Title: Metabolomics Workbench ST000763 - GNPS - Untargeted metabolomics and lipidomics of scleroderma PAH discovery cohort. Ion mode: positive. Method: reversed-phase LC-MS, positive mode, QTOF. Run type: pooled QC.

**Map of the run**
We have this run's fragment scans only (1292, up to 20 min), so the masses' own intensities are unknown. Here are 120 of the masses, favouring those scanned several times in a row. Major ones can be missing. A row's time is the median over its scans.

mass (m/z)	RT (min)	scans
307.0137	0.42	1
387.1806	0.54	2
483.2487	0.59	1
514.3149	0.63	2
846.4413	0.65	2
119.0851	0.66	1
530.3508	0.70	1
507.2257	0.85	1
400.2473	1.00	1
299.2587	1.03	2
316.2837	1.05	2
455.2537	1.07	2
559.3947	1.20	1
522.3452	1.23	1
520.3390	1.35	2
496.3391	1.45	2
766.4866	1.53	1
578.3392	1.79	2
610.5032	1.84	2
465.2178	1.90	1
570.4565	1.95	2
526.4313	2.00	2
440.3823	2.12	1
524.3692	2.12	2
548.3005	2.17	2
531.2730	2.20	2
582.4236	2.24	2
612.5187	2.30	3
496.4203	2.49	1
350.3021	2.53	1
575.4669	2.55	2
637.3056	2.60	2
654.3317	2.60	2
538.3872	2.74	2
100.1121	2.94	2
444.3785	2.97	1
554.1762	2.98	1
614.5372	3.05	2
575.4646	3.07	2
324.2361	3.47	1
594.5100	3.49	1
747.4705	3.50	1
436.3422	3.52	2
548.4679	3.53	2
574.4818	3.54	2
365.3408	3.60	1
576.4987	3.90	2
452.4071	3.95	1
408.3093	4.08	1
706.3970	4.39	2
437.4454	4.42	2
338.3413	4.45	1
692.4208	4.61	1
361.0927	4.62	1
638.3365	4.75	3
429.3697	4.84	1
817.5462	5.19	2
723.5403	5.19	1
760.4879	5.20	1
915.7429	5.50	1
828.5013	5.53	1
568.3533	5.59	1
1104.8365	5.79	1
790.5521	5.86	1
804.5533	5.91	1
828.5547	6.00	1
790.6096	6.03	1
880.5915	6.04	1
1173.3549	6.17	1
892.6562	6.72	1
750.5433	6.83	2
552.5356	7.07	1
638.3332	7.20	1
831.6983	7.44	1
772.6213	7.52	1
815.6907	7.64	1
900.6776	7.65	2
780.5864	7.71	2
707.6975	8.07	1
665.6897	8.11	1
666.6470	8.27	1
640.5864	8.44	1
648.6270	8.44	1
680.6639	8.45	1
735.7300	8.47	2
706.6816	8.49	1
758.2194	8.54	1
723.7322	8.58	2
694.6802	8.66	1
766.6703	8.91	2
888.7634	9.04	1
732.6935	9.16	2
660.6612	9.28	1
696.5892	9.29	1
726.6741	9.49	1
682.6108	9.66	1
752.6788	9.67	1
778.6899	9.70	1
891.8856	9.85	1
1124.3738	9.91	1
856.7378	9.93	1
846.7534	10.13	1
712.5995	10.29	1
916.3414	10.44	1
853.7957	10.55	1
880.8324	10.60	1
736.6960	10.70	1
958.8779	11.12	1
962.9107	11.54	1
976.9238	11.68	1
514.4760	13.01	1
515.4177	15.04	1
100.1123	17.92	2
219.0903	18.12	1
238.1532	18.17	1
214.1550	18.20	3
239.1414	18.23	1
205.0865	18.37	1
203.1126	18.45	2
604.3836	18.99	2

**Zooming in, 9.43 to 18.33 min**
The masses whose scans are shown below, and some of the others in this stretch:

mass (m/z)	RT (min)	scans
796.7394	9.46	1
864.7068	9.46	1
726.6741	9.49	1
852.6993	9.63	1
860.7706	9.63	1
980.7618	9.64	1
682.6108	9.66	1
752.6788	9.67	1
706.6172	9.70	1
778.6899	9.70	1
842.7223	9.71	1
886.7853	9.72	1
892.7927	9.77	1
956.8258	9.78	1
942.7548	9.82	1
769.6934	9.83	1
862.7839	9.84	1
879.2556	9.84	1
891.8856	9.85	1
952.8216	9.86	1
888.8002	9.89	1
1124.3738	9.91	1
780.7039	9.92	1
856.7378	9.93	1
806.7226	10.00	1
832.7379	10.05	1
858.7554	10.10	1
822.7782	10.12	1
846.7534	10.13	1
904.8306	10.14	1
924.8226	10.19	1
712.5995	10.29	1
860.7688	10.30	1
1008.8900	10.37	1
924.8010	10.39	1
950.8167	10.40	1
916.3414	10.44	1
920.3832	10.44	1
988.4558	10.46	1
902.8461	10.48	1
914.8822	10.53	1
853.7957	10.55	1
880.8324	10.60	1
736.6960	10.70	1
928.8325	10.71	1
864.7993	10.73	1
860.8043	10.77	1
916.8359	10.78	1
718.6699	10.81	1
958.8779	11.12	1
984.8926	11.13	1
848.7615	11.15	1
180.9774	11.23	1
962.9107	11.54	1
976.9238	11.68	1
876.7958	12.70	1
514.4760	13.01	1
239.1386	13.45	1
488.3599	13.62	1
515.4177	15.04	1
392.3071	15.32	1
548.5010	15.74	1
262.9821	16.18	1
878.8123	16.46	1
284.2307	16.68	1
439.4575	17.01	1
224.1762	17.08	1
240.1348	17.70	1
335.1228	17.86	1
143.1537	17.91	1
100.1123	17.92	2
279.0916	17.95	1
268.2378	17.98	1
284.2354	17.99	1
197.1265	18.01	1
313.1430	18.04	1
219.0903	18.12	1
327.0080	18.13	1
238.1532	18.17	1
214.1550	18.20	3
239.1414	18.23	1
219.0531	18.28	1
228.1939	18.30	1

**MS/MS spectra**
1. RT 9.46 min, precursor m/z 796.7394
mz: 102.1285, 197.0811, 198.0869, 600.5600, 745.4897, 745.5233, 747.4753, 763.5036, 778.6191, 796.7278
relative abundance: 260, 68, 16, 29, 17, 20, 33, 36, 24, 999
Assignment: The ion is C49H98NO6+.
Peaks: 600.5600 = C36H74NO5+; 197.0811 = C10H13O4+

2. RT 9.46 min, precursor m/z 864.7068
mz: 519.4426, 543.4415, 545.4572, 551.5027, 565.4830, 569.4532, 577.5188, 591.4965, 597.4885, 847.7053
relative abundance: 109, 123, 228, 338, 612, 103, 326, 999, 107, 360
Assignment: The ion is C55H94NO6+. Class: Glycerolipids.
Peaks: 847.7053 = C55H93NO5+•; 597.4885 = C39H65O4+; 591.4965 = C37H67O5+; 577.5188 = C37H69O4+; 565.4830 = C35H65O5+; 551.5027 = C35H67O4+; 545.4572 = C35H61O4+; 543.4415 = C35H59O4+; 519.4426 = C33H59O4+

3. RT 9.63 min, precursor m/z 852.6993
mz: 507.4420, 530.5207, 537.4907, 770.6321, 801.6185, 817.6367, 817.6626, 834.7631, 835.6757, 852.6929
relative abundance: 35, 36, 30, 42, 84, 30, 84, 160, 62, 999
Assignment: Mass differences fit NH3 to 835.6757, H2O + NH3 to 817.6626.

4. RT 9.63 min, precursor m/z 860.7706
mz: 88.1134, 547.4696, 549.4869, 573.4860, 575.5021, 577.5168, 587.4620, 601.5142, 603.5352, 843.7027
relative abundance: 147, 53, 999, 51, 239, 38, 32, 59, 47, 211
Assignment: The ion is C54H102NO6+. Class: Glycerolipids.
Peaks: 603.5352 = C39H71O4+; 575.5021 = C37H67O4+; 573.4860 = C37H65O4+; 549.4869 = C35H65O4+

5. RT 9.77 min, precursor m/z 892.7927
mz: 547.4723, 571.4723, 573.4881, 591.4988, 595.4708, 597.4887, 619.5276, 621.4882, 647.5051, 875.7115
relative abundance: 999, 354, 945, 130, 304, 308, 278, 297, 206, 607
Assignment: Ion formula probably C55H106NO7+.

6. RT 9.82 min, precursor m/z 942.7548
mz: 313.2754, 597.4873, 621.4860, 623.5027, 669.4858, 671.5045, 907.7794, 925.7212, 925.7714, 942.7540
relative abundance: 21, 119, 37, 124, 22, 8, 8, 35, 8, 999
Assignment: The ion is C61H100NO6+. Class: Glycerolipids.
Peaks: 942.7540 = C61H100NO6+ (precursor); 671.5045 = C45H67O4+; 669.4858 = C45H65O4+; 623.5027 = C41H67O4+; 621.4860 = C41H65O4+; 597.4873 = C39H65O4+; 313.2754 = C19H37O3+

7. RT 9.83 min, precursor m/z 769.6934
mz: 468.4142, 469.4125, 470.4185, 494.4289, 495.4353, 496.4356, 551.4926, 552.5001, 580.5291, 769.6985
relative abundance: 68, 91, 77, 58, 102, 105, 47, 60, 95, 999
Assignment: Unknown.

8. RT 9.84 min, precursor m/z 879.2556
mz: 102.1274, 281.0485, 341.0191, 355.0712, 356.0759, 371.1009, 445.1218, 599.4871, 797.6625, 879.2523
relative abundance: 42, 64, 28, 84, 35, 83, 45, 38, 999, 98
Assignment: Reads as siloxane background ion. This scan alone may not settle the call.

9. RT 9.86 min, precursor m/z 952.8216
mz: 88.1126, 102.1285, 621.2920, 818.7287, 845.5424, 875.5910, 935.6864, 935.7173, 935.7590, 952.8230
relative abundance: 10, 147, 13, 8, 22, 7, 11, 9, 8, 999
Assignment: Fragments with one fitting formula: 102.1285 C6H16N+, 88.1126 C5H14N+.

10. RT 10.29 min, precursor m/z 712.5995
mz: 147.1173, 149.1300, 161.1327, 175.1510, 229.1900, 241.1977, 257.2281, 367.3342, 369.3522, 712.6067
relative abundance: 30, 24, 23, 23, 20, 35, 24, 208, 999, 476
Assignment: Ion formula probably C47H79NNaO2+. This ion alone may not settle the call.
Peaks: 712.6067 = C47H79NNaO2+ (precursor); 369.3522 = C27H45+

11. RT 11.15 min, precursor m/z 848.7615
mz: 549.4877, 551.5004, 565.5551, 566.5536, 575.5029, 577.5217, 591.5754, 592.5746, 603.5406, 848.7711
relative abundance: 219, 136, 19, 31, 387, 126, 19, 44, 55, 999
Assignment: Ion formula probably C53H100NO6+.

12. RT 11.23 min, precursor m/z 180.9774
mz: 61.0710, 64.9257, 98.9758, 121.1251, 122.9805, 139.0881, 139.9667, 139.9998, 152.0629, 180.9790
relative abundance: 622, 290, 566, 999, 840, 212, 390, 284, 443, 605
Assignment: Reads as inorganic or metal-containing ion.

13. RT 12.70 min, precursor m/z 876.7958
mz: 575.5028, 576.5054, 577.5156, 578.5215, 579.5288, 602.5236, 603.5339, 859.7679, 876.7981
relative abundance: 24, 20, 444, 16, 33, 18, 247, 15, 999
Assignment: Ion formula probably C55H104NO6+. What was isolated is the M+2 isotope of that ion.

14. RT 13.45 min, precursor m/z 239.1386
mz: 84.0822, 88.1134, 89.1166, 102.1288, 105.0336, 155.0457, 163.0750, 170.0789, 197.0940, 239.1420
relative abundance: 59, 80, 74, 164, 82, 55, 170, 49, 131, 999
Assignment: Fragments with one fitting formula: 102.1288 C6H16N+.

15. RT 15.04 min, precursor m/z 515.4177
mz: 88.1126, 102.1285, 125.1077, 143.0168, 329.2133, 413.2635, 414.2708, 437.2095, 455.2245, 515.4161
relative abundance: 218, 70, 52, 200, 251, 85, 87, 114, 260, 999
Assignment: Fragments with one fitting formula: 125.1077 C7H13N2+, 102.1285 C6H16N+, 88.1126 C5H14N+.

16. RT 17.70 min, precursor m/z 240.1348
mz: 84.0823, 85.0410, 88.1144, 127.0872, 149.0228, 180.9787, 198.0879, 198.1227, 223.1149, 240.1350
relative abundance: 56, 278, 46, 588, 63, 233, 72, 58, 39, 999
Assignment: Mass differences fit C3H6 to 198.0879. Fragments with one fitting formula: 127.0872 C6H11N2O+.

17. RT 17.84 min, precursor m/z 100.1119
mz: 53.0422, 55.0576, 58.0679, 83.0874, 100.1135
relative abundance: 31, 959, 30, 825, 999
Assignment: The ion is C6H14N+.

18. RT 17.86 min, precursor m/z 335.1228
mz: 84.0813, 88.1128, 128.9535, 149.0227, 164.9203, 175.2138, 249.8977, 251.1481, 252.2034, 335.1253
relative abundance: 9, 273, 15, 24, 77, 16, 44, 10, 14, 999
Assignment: Ion formula probably C19H20NaO4+. This ion alone may not settle the call.

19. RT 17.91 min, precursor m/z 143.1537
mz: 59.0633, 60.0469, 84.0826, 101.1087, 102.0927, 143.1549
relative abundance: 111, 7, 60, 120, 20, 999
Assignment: Ion formula probably C8H19N2+. This scan alone may not settle the call.

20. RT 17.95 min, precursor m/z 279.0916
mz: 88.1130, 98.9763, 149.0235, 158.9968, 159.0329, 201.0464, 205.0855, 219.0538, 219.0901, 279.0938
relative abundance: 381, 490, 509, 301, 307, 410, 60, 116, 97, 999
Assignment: Reads as metal adduct ion.

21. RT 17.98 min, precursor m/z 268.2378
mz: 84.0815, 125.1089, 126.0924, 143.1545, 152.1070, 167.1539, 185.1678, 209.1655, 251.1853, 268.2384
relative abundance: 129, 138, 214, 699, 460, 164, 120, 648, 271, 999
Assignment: Mass differences fit C3H9N to 209.1655. Fragments with one fitting formula: 167.1539 C10H19N2+, 143.1545 C8H19N2+, 126.0924 C7H12NO+, 84.0815 C5H10N+. Candidate ion formulas, none certain: C15H30N3O+ 0.29.

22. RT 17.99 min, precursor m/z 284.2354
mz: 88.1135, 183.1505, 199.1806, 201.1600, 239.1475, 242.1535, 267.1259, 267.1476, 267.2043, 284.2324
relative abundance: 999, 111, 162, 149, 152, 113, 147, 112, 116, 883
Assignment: Unknown.

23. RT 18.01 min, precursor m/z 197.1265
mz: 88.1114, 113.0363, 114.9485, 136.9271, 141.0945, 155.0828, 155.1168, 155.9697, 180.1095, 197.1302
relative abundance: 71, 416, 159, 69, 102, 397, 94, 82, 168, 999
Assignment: Mass differences fit C2H2O to 155.1168. Fragments with one fitting formula: 88.1114 C5H14N+.

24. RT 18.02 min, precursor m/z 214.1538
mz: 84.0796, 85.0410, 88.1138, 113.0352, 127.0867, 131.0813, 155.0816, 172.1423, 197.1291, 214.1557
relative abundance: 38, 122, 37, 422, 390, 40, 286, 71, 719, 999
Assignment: Ion formula probably C10H20N3O2+.
Peaks: 214.1557 = C10H20N3O2+ (precursor); 197.1291 = C10H17N2O2+ (loss of NH3); 155.0816 = C7H11N2O2+ (loss of C3H9N); 131.0813 = C5H11N2O2+ (loss of C5H9N); 127.0867 = C6H11N2O+ (loss of C4H9NO); 113.0352 = C4H5N2O2+

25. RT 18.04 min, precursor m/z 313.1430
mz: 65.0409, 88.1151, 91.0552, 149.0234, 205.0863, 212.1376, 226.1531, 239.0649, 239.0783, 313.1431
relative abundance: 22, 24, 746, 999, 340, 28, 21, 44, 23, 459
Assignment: Likely Benzyl butyl phthalate, CCCCOC(=O)c1ccccc1C(=O)OCc1ccccc1 or a close isomer (C19H20O4, [M+H]+). Class: Benzene and substituted derivatives.
Peaks: 313.1431 = C19H21O4+ (precursor); 205.0863 = C12H13O3+; 149.0234 = C8H5O3+; 91.0552 = C7H7+
Structure candidates for C19H20O4 [M+H]+, most likely first: Benzyl butyl phthalate, CCCCOC(=O)c1ccccc1C(=O)OCc1ccccc1: 0.45; something else: 0.55

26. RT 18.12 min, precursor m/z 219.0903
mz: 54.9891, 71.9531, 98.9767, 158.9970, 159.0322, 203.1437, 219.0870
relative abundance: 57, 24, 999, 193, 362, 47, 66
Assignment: Reads as metal adduct ion.

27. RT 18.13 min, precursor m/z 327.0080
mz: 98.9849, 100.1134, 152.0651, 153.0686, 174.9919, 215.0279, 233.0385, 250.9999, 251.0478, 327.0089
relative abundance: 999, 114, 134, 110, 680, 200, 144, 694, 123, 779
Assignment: Ion C9H19Cl3O4P+, likely [M+H]+ of C9H18Cl3O4P; structure open.

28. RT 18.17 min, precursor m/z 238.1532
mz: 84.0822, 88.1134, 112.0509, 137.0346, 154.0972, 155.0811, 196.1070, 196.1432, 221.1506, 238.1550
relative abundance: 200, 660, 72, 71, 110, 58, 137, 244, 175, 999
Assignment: Mass differences fit C2H2O to 196.1432, C3H6 to 196.1070. Fragments with one fitting formula: 154.0972 C7H12N3O+.

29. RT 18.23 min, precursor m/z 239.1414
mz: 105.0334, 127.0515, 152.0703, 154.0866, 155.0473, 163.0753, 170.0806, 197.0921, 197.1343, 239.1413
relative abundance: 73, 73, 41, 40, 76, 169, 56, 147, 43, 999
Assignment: Unknown.

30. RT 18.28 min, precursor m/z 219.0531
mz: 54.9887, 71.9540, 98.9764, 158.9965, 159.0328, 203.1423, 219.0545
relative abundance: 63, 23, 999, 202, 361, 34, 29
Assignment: Reads as metal adduct ion.

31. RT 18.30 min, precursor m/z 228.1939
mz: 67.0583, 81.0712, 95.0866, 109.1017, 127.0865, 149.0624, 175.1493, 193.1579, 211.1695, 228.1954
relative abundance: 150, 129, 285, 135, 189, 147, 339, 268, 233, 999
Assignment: Ion C13H26NO2+, likely [M+H]+ of C13H25NO2; structure open.

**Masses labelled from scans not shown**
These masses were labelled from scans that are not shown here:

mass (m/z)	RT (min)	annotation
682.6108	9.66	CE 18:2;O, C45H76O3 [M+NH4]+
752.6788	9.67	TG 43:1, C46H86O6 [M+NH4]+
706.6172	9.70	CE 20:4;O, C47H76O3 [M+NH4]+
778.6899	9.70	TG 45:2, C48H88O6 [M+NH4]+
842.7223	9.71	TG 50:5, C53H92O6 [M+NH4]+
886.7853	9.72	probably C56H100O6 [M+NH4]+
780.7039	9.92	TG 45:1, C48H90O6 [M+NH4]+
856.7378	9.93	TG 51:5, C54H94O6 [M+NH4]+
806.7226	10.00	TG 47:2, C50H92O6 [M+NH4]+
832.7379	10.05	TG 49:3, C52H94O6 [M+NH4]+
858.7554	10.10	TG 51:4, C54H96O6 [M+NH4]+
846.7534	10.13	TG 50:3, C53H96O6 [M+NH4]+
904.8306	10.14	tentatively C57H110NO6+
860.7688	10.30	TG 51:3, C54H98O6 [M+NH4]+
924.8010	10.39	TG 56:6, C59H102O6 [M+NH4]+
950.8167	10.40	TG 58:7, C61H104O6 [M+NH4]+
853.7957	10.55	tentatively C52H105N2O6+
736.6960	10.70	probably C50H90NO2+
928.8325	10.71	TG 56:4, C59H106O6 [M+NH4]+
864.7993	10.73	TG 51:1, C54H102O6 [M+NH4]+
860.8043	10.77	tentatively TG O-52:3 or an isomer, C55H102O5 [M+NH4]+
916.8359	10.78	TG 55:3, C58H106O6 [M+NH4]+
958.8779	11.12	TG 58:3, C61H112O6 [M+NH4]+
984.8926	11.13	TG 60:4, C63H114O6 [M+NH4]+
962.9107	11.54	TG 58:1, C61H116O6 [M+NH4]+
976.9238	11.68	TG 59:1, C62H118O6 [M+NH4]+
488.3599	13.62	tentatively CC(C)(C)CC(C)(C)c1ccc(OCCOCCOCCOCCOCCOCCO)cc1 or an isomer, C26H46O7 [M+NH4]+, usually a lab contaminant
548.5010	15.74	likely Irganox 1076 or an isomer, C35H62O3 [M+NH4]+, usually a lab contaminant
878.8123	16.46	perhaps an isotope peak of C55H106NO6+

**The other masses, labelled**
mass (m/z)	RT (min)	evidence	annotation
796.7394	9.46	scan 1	C49H98NO6+
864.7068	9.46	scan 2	C55H94NO6+
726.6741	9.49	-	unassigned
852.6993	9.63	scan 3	unassigned
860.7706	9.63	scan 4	C54H102NO6+
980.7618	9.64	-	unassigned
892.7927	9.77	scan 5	tentatively C55H106NO7+
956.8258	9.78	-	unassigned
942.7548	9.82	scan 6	C61H100NO6+
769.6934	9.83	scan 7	unassigned
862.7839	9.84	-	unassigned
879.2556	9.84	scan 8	probably a siloxane background ion
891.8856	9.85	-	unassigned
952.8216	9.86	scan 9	unassigned
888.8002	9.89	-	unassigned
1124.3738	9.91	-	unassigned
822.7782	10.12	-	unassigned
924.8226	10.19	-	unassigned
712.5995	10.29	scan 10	tentatively C47H79NNaO2+
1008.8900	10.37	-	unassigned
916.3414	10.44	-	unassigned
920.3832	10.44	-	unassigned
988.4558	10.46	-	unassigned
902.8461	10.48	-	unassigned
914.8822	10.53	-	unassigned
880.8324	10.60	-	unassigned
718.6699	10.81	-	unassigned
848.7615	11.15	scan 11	perhaps an isotope peak of C53H100NO6+
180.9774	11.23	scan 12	probably an inorganic or metal-containing ion
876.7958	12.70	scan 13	perhaps an isotope peak of C55H104NO6+
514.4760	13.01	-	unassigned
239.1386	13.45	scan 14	unassigned
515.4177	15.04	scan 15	unassigned
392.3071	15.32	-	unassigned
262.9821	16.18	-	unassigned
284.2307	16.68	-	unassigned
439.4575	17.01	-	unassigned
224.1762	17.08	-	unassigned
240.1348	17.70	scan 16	unassigned
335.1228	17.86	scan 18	tentatively C19H20NaO4+
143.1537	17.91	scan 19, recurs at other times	tentatively C8H19N2+ (perhaps background, or a peak's tail)
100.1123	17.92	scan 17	probably C6H14N+
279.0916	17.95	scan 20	probably a metal adduct ion
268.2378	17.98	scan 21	unassigned
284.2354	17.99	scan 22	unassigned
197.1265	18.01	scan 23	unassigned
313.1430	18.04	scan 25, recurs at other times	likely Benzyl butyl phthalate or an isomer, C19H20O4 [M+H]+, usually a lab contaminant (perhaps background, or a peak's tail)
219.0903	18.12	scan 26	probably a metal adduct ion
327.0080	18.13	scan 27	probably C9H18Cl3O4P [M+H]+
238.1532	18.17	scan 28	unassigned
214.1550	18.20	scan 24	tentatively C10H20N3O2+
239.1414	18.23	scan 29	unassigned
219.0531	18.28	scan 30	probably a metal adduct ion
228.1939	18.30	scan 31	probably C13H25NO2 [M+H]+